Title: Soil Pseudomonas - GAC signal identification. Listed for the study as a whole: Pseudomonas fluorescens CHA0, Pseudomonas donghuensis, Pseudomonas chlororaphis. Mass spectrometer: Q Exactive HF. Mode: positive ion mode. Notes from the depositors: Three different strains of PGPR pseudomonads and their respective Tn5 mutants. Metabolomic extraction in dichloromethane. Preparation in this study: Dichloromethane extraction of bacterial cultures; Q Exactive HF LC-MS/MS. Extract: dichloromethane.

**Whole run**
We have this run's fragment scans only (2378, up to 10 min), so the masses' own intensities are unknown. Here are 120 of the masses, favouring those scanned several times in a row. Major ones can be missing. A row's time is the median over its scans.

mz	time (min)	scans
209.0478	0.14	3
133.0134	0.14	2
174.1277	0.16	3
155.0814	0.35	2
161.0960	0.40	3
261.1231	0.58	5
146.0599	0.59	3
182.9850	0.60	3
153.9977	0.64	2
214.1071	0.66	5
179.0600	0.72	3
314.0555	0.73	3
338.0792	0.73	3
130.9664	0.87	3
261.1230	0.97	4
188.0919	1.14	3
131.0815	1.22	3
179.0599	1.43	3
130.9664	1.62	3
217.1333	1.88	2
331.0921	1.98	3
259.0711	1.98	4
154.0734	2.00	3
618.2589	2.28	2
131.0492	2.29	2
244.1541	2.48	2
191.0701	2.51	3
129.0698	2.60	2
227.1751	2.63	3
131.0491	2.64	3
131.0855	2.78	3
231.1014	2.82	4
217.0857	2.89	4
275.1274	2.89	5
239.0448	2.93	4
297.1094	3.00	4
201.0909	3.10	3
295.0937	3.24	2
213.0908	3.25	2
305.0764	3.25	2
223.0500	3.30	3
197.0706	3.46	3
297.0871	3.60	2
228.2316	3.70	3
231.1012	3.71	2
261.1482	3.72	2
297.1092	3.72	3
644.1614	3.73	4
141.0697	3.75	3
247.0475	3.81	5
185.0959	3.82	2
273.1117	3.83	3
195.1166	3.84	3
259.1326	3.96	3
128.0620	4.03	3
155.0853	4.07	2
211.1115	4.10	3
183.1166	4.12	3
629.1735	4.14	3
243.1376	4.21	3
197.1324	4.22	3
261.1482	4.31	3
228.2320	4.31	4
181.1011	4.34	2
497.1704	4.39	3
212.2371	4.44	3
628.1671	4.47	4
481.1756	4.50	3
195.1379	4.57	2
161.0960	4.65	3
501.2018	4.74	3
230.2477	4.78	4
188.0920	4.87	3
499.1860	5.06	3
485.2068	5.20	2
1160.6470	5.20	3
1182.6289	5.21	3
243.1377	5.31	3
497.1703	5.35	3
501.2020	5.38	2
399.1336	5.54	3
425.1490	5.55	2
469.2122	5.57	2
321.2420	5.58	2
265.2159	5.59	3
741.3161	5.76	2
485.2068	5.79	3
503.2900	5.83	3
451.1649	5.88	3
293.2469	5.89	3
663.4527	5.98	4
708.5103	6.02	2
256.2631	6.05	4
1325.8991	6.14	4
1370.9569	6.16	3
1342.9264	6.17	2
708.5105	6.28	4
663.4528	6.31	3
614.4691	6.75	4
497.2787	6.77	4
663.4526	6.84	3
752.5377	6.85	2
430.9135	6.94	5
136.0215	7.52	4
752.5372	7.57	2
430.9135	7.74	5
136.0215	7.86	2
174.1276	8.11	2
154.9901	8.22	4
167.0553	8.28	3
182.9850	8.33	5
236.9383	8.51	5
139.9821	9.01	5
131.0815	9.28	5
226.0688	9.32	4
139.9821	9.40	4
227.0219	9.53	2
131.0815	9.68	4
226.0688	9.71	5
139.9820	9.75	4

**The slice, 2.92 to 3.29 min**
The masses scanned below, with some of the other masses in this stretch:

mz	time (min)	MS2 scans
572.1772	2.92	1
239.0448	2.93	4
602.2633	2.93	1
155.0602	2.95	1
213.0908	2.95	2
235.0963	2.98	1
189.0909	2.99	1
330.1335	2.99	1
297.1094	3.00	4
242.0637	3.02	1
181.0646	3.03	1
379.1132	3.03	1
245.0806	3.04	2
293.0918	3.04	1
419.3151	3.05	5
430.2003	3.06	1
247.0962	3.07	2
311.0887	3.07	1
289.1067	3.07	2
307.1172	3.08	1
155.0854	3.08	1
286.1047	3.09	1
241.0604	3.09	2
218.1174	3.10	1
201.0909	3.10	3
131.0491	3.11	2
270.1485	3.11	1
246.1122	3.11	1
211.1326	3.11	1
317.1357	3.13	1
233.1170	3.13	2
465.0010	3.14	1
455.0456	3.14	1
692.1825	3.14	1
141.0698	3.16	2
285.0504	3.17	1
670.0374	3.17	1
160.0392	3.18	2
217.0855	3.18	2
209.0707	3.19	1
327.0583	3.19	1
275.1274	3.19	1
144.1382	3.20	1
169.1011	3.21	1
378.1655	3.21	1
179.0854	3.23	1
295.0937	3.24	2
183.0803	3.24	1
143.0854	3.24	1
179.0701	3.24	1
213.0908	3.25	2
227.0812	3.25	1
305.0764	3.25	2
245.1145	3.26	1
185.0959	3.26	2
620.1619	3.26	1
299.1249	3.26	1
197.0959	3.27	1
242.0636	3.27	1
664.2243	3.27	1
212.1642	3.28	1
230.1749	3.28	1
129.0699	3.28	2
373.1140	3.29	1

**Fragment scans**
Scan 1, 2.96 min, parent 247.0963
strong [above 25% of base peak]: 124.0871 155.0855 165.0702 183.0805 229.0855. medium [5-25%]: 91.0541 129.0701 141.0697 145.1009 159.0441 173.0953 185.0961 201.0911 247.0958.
Composition C14H15O4+; not identified further.
Peak formulas, by exact mass:
  m/z 91.0541 C7H7+
  m/z 129.0701 C10H9+
  m/z 141.0697 C11H9+
  m/z 145.1009 C11H13+
  m/z 155.0855 C12H11+ loss of C2H4O4
  m/z 159.0441 C10H7O2+ loss of C4H8O2
  m/z 165.0702 C13H9+
  m/z 183.0805 C13H11O+ loss of CH2O2 + H2O
  m/z 185.0961 C13H13O+ loss of CH2O3
  m/z 201.0911 C13H13O2+ loss of CH2O2
  m/z 229.0855 C14H13O3+ loss of H2O
  m/z 247.0958 precursor

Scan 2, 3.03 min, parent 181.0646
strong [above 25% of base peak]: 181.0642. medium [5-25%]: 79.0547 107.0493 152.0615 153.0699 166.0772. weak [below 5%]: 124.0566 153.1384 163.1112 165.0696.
Composition C13H9O+; not identified further.

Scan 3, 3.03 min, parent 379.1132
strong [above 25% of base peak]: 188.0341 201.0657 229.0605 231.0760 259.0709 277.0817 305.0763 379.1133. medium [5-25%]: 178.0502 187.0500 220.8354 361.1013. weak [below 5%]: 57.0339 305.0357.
C17H19N2O8+; most likely C17H18N2O8 as [M+H]+. No structure assigned.
Peak formulas, by exact mass:
  m/z 57.0339 C3H5O+
  m/z 178.0502 C9H8NO3+
  m/z 187.0500 C10H7N2O2+
  m/z 188.0341 C10H6NO3+
  m/z 201.0657 C11H9N2O2+
  m/z 229.0605 C12H9N2O3+
  m/z 231.0760 C12H11N2O3+
  m/z 259.0709 C13H11N2O4+
  m/z 277.0817 C13H13N2O5+
  m/z 305.0763 C14H13N2O6+ loss of C3H6O2
  m/z 379.1133 precursor

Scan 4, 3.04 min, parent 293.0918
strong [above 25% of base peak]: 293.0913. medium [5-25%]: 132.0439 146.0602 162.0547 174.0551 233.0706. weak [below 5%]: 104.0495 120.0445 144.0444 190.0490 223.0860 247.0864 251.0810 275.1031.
C17H13N2O3+; most likely C17H12N2O3 as [M+H]+. No structure assigned.
Structure candidates for C17H12N2O3 [M+H]+, most likely first:
  0.08 O=C1C2ON=C(c3ccccc3)C2C(=O)N1c1ccccc1
  0.07 3-(1,2-benzoxazol-3-yl)-1-phenylpyrrolidine-2,5-dione, O=C1CC(c2noc3ccccc23)C(=O)N1c1ccccc1
  0.04 O=C1CC2(O)c3ccccc3N3C(=O)c4ccccc4N1C32
  0.03 O=C1C2C3ON(c4ccccc43)C2C(=O)N1c1ccccc1
  0.78 something else
Peak formulas, by exact mass:
  m/z 104.0495 C7H6N+
  m/z 120.0445 C7H6NO+
  m/z 132.0439 C8H6NO+
  m/z 144.0444 C9H6NO+
  m/z 146.0602 C9H8NO+
  m/z 162.0547 C9H8NO2+
  m/z 174.0551 C10H8NO2+
  m/z 223.0860 C14H11N2O+ loss of C3H2O2
  m/z 233.0706 C15H9N2O+ loss of C2H4O2
  m/z 247.0864 C16H11N2O+ loss of CH2O2
  m/z 251.0810 C15H11N2O2+ loss of C2H2O
  m/z 293.0913 precursor

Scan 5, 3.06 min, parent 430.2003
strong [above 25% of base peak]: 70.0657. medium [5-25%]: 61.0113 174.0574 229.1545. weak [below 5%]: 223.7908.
C19H32N3O6S+; most likely C19H31N3O6S as [M+H]+. No structure assigned.
Peak formulas, by exact mass:
  m/z 61.0113 C2H5S+
  m/z 70.0657 C4H8N+
  m/z 229.1545 C11H21N2O3+

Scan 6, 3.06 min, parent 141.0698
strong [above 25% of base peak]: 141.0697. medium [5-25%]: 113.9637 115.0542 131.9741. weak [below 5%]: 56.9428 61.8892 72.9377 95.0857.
Tentative composition C11H9+.

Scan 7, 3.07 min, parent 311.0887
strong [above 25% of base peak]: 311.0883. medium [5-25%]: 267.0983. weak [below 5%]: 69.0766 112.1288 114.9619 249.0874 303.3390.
Tentative composition C16H16NaO5+.

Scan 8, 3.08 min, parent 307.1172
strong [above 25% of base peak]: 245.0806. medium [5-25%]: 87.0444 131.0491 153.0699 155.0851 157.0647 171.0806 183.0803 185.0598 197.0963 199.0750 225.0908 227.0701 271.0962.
Composition C16H19O6+; not identified further.
Structure candidates for C16H18O6 [M+H]+, most likely first:
  0.11 Fogacin, CC1OC(CC(=O)O)Cc2cc3c(c(O)c21)C(=O)CCC3O
  0.06 3-[4-(1-carboxy-4-oxobutan-2-yl)phenyl]-5-oxopentanoic acid, O=CCC(CC(=O)O)c1ccc(C(CC=O)CC(=O)O)cc1
  0.04 CC1OC(CC=O)CC23OC12C(O)c1c(O)cccc1C3O (in silico)
  0.03 CC1OC(CC(=O)O)CC2Cc3cccc(O)c3C(=O)C21O (in silico)
  0.76 something else
Peak formulas, by exact mass:
  m/z 87.0444 C4H7O2+
  m/z 131.0491 C9H7O+
  m/z 153.0699 C12H9+
  m/z 155.0851 C12H11+
  m/z 157.0647 C11H9O+
  m/z 171.0806 C12H11O+
  m/z 183.0803 C13H11O+
  m/z 185.0598 C12H9O2+
  m/z 197.0963 C14H13O+
  m/z 199.0750 C13H11O2+
  m/z 225.0908 C15H13O2+
  m/z 227.0701 C14H11O3+
  m/z 245.0806 C14H13O4+ loss of C2H6O2
  m/z 271.0962 C16H15O4+ loss of 2 H2O

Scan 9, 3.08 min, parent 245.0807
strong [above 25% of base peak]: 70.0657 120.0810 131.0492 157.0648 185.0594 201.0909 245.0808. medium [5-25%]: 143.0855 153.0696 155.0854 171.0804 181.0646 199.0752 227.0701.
Losses from the precursor: H2O to 227.0701, CO2 to 201.0909, C2H4O2 to 185.0594, C2H2O3 to 171.0804. Low-mass fragments fit 155.0854 C12H11+, 143.0855 C11H11+.

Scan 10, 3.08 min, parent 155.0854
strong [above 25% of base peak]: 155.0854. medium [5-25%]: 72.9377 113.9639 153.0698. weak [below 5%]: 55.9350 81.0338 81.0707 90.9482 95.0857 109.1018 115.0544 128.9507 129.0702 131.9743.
Composition C12H11+; not identified further. Possibly formed in the source.

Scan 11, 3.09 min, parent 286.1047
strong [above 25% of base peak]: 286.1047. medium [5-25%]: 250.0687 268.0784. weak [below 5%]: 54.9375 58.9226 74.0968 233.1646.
Composition C14H17NNaO4+; not identified further. Another ion of the same compound would help confirm this.

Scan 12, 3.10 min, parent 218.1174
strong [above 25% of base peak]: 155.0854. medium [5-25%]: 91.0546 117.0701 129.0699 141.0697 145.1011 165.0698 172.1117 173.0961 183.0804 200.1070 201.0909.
C13H16NO2+; most likely C13H15NO2 as [M+H]+. No structure assigned.
Peak formulas, by exact mass:
  m/z 91.0546 C7H7+
  m/z 117.0701 C9H9+
  m/z 129.0699 C10H9+ loss of C3H7NO2
  m/z 141.0697 C11H9+ loss of C2H7NO2
  m/z 145.1011 C11H13+ loss of C2H3NO2
  m/z 155.0854 C12H11+ loss of CH5NO2
  m/z 165.0698 C13H9+ loss of 2 H2O + NH3
  m/z 172.1117 C12H14N+ loss of CH2O2
  m/z 173.0961 C12H13O+ loss of CH3NO
  m/z 183.0804 C13H11O+ loss of H2O + NH3
  m/z 200.1070 C13H14NO+ loss of H2O
  m/z 201.0909 C13H13O2+ loss of NH3

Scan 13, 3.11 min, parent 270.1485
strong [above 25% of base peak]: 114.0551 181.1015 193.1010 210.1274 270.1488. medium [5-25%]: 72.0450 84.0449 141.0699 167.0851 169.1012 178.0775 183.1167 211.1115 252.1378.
Composition C17H20NO2+; not identified further.
Peak formulas, by exact mass:
  m/z 72.0450 C3H6NO+
  m/z 84.0449 C4H6NO+
  m/z 114.0551 C5H8NO2+
  m/z 141.0699 C11H9+
  m/z 167.0851 C13H11+
  m/z 169.1012 C13H13+
  m/z 178.0775 C14H10+•
  m/z 181.1015 C14H13+ loss of C3H7NO2
  m/z 183.1167 C14H15+ loss of C3H5NO2
  m/z 193.1010 C15H13+ loss of C2H7NO2
  m/z 210.1274 C15H16N+ loss of C2H4O2
  m/z 211.1115 C15H15O+ loss of C2H5NO
  m/z 252.1378 C17H18NO+ loss of H2O
  m/z 270.1488 precursor

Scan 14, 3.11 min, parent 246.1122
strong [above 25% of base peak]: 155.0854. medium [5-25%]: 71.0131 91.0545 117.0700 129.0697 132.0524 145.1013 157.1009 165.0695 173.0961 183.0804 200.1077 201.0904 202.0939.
Composition C14H16NO3+; not identified further.
Peak formulas, by exact mass:
  m/z 71.0131 C3H3O2+
  m/z 91.0545 C7H7+
  m/z 117.0700 C9H9+
  m/z 129.0697 C10H9+
  m/z 145.1013 C11H13+
  m/z 155.0854 C12H11+ loss of C2H5NO3
  m/z 157.1009 C12H13+ loss of C2H3NO3
  m/z 165.0695 C13H9+
  m/z 173.0961 C12H13O+ loss of C2H3NO2
  m/z 183.0804 C13H11O+ loss of CH5NO2
  m/z 200.1077 C13H14NO+ loss of CH2O2
  m/z 201.0904 C13H13O2+ loss of CH3NO

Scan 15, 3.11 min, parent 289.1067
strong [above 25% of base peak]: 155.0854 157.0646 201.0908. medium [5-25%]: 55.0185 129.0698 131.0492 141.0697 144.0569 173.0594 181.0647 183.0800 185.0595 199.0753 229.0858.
Composition C16H17O5+; not identified further.
Peak formulas, by exact mass:
  m/z 55.0185 C3H3O+
  m/z 129.0698 C10H9+
  m/z 131.0492 C9H7O+
  m/z 141.0697 C11H9+
  m/z 155.0854 C12H11+
  m/z 157.0646 C11H9O+
  m/z 173.0594 C11H9O2+
  m/z 181.0647 C13H9O+
  m/z 183.0800 C13H11O+
  m/z 185.0595 C12H9O2+
  m/z 199.0753 C13H11O2+ loss of C3H6O3
  m/z 201.0908 C13H13O2+ loss of C3H4O3
  m/z 229.0858 C14H13O3+ loss of C2H4O2

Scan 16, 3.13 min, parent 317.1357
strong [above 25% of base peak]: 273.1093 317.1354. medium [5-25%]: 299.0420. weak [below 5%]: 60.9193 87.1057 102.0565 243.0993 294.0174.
C16H22NaO5+; most likely C16H22O5 as [M+Na]+. No structure assigned.
Peak formulas, by exact mass:
  m/z 243.0993 C13H16NaO3+ loss of C3H6O2
  m/z 273.1093 C14H18NaO4+ loss of C2H4O
  m/z 317.1354 precursor

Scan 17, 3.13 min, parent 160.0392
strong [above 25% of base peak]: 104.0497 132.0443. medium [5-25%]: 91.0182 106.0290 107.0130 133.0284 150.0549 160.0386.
Composition C9H6NO2+; not identified further.
Peak formulas, by exact mass:
  m/z 104.0497 C7H6N+ loss of C2O2
  m/z 106.0290 C6H4NO+ loss of C3H2O
  m/z 132.0443 C8H6NO+ loss of CO
  m/z 133.0284 C8H5O2+ loss of HCN
  m/z 160.0386 precursor

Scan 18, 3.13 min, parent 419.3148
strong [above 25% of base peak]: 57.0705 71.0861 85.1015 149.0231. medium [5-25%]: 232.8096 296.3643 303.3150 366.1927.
C26H43O4+; most likely C26H42O4 as [M+H]+. No structure assigned.
Peak formulas, by exact mass:
  m/z 57.0705 C4H9+
  m/z 71.0861 C5H11+
  m/z 85.1015 C6H13+
  m/z 149.0231 C8H5O3+

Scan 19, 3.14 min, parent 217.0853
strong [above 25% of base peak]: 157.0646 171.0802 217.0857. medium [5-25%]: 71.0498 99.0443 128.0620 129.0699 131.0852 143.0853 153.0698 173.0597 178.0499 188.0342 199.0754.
Composition C13H13O3+; not identified further.
Peak formulas, by exact mass:
  m/z 71.0498 C4H7O+
  m/z 99.0443 C5H7O2+
  m/z 128.0620 C10H8+•
  m/z 129.0699 C10H9+ loss of C3H4O3
  m/z 131.0852 C10H11+ loss of C3H2O3
  m/z 143.0853 C11H11+ loss of C2H2O3
  m/z 153.0698 C12H9+ loss of CH2O2 + H2O
  m/z 157.0646 C11H9O+ loss of C2H4O2
  m/z 171.0802 C12H11O+ loss of CH2O2
  m/z 173.0597 C11H9O2+ loss of C2H4O
  m/z 199.0754 C13H11O2+ loss of H2O
  m/z 217.0857 precursor

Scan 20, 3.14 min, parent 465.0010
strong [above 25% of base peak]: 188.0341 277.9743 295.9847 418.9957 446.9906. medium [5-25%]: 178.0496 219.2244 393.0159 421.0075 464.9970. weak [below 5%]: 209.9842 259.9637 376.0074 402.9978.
Losses from the precursor: H2O to 446.9906, CH2O2 to 418.9957.

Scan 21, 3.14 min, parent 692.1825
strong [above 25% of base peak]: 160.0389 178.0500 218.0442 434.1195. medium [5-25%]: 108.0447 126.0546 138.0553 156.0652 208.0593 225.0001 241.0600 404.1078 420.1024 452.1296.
Low-mass fragments fit 138.0553 C7H8NO2+, 108.0447 C6H6NO+.

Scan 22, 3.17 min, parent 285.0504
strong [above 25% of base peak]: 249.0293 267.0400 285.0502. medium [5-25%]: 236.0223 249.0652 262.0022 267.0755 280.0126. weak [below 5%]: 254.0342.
C14H9N2O5+; most likely C14H8N2O5 as [M+H]+. No structure assigned.

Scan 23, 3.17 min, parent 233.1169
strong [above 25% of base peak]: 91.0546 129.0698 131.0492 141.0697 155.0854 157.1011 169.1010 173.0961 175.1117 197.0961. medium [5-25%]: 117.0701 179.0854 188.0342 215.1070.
Composition C14H17O3+; not identified further.
Peak formulas, by exact mass:
  m/z 91.0546 C7H7+
  m/z 117.0701 C9H9+
  m/z 129.0698 C10H9+
  m/z 131.0492 C9H7O+
  m/z 141.0697 C11H9+ loss of C3H8O3
  m/z 155.0854 C12H11+ loss of C2H6O3
  m/z 157.1011 C12H13+ loss of C2H4O3
  m/z 169.1010 C13H13+ loss of CH2O2 + H2O
  m/z 173.0961 C12H13O+ loss of C2H4O2
  m/z 175.1117 C12H15O+ loss of C2H2O2
  m/z 179.0854 C14H11+ loss of 3 H2O
  m/z 197.0961 C14H13O+ loss of 2 H2O
  m/z 215.1070 C14H15O2+ loss of H2O

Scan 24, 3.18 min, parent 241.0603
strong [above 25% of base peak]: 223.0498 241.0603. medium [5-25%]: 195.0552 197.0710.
Composition C13H9N2O3+; not identified further.
Peak formulas, by exact mass:
  m/z 195.0552 C12H7N2O+ loss of CH2O2
  m/z 197.0710 C12H9N2O+ loss of CO2
  m/z 223.0498 C13H7N2O2+ loss of H2O
  m/z 241.0603 precursor

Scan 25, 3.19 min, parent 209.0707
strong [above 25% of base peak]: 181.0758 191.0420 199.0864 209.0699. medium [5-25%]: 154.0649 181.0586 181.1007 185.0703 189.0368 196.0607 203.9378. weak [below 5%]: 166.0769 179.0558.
Tentative composition C13H9N2O+. Another ion of the same compound would help confirm this.

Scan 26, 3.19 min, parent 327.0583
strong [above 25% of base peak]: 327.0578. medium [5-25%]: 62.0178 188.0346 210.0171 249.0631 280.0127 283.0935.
Composition C14H12N2NaO6+; not identified further. Another ion of the same compound would help confirm this.
Peak formulas, by exact mass:
  m/z 188.0346 C10H6NO3+
  m/z 249.0631 C13H10N2NaO2+ loss of CH2O4
  m/z 327.0578 precursor

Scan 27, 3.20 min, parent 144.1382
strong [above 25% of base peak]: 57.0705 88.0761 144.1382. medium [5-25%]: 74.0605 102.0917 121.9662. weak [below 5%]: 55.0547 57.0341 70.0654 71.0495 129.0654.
C8H18NO+; most likely C8H17NO as [M+H]+. No structure assigned.
Peak formulas, by exact mass:
  m/z 55.0547 C4H7+ loss of C4H11NO
  m/z 57.0341 C3H5O+ loss of C5H13N
  m/z 57.0705 C4H9+ loss of C4H9NO
  m/z 70.0654 C4H8N+ loss of C4H10O
  m/z 71.0495 C4H7O+ loss of C4H11N
  m/z 74.0605 C3H8NO+ loss of C5H10
  m/z 88.0761 C4H10NO+ loss of C4H8
  m/z 102.0917 C5H12NO+ loss of C3H6
  m/z 144.1382 precursor

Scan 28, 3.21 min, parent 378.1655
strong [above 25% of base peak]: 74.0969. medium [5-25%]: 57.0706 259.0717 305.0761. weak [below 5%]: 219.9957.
Ranked ion formulas (unconfirmed): C18H24N3O6+, score 0.64. Top candidate: [M+H]+ of C18H23N3O6. Under C18H24N3O6+: assigned product ions: 259.0717 C13H11N2O4+, 74.0969 C4H12N+, 57.0706 C4H9+.

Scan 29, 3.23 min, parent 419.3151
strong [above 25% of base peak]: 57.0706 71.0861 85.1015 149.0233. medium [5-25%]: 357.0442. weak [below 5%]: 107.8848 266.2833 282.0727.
C26H43O4+; most likely C26H42O4 as [M+H]+. No structure assigned.
Peak formulas, by exact mass:
  m/z 57.0706 C4H9+
  m/z 71.0861 C5H11+
  m/z 85.1015 C6H13+
  m/z 149.0233 C8H5O3+

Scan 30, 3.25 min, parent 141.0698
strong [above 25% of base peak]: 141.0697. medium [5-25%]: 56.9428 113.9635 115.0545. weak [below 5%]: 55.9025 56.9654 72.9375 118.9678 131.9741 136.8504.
Tentative composition C11H9+.

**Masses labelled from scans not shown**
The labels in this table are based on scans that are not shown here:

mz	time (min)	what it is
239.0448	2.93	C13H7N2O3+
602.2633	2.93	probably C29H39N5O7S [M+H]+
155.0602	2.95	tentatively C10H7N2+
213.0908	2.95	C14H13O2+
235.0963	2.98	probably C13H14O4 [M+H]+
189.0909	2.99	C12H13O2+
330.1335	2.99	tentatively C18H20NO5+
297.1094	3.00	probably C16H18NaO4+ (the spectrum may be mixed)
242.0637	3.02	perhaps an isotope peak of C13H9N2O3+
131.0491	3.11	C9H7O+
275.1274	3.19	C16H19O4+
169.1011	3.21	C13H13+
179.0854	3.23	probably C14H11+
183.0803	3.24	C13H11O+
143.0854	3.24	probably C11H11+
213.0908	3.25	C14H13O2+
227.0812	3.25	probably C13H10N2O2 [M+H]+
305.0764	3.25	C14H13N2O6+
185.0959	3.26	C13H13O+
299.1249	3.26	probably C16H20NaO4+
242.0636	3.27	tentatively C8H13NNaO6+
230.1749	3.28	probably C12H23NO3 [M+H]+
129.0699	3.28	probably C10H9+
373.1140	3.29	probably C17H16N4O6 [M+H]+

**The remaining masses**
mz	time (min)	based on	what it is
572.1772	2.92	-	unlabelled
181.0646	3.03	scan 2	probably C13H9O+
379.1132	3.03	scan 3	probably C17H18N2O8 [M+H]+
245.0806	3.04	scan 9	unlabelled
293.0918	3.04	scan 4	probably C17H12N2O3 [M+H]+
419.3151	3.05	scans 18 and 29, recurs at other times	probably C26H42O4 [M+H]+ (perhaps background, or a peak's tail)
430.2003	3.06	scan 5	probably C19H31N3O6S [M+H]+
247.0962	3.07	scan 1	C14H15O4+
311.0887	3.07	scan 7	tentatively C16H16NaO5+
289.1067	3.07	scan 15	C16H17O5+
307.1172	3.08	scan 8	C16H19O6+
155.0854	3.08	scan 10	probably C12H11+
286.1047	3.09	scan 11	probably C14H17NNaO4+
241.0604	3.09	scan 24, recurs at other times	C13H9N2O3+ (perhaps background, or a peak's tail)
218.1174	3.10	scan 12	probably C13H15NO2 [M+H]+
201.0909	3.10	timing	probably [M+H-NH3]+ of the molecule that gives 218.1174 (C13H15NO2)
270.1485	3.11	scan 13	C17H20NO2+
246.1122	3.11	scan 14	C14H16NO3+
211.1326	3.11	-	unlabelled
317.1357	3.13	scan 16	probably C16H22O5 [M+Na]+
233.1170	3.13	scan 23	C14H17O3+
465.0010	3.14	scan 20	unlabelled
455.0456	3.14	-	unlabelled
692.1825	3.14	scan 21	unlabelled
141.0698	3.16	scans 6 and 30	tentatively C11H9+
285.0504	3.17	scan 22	probably C14H8N2O5 [M+H]+
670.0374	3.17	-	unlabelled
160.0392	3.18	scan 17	C9H6NO2+
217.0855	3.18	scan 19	C13H13O3+
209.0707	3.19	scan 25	tentatively C13H9N2O+
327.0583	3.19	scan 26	probably C14H12N2NaO6+
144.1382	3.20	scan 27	probably C8H17NO [M+H]+
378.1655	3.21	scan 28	unlabelled
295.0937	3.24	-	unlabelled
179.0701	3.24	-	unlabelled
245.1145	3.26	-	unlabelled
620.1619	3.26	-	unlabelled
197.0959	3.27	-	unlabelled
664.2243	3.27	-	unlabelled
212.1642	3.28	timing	probably [M+H-H2O]+ of the molecule that gives 230.1749 (C12H23NO3)

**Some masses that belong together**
- At 3.10 min, 2 masses probably come from one molecule, C13H15NO2: 218.1174 [M+H]+ and 201.0909 [M+H-NH3]+.
- At 3.28 min, 2 masses probably come from one molecule, C12H23NO3: 230.1749 [M+H]+ and 212.1642 [M+H-H2O]+.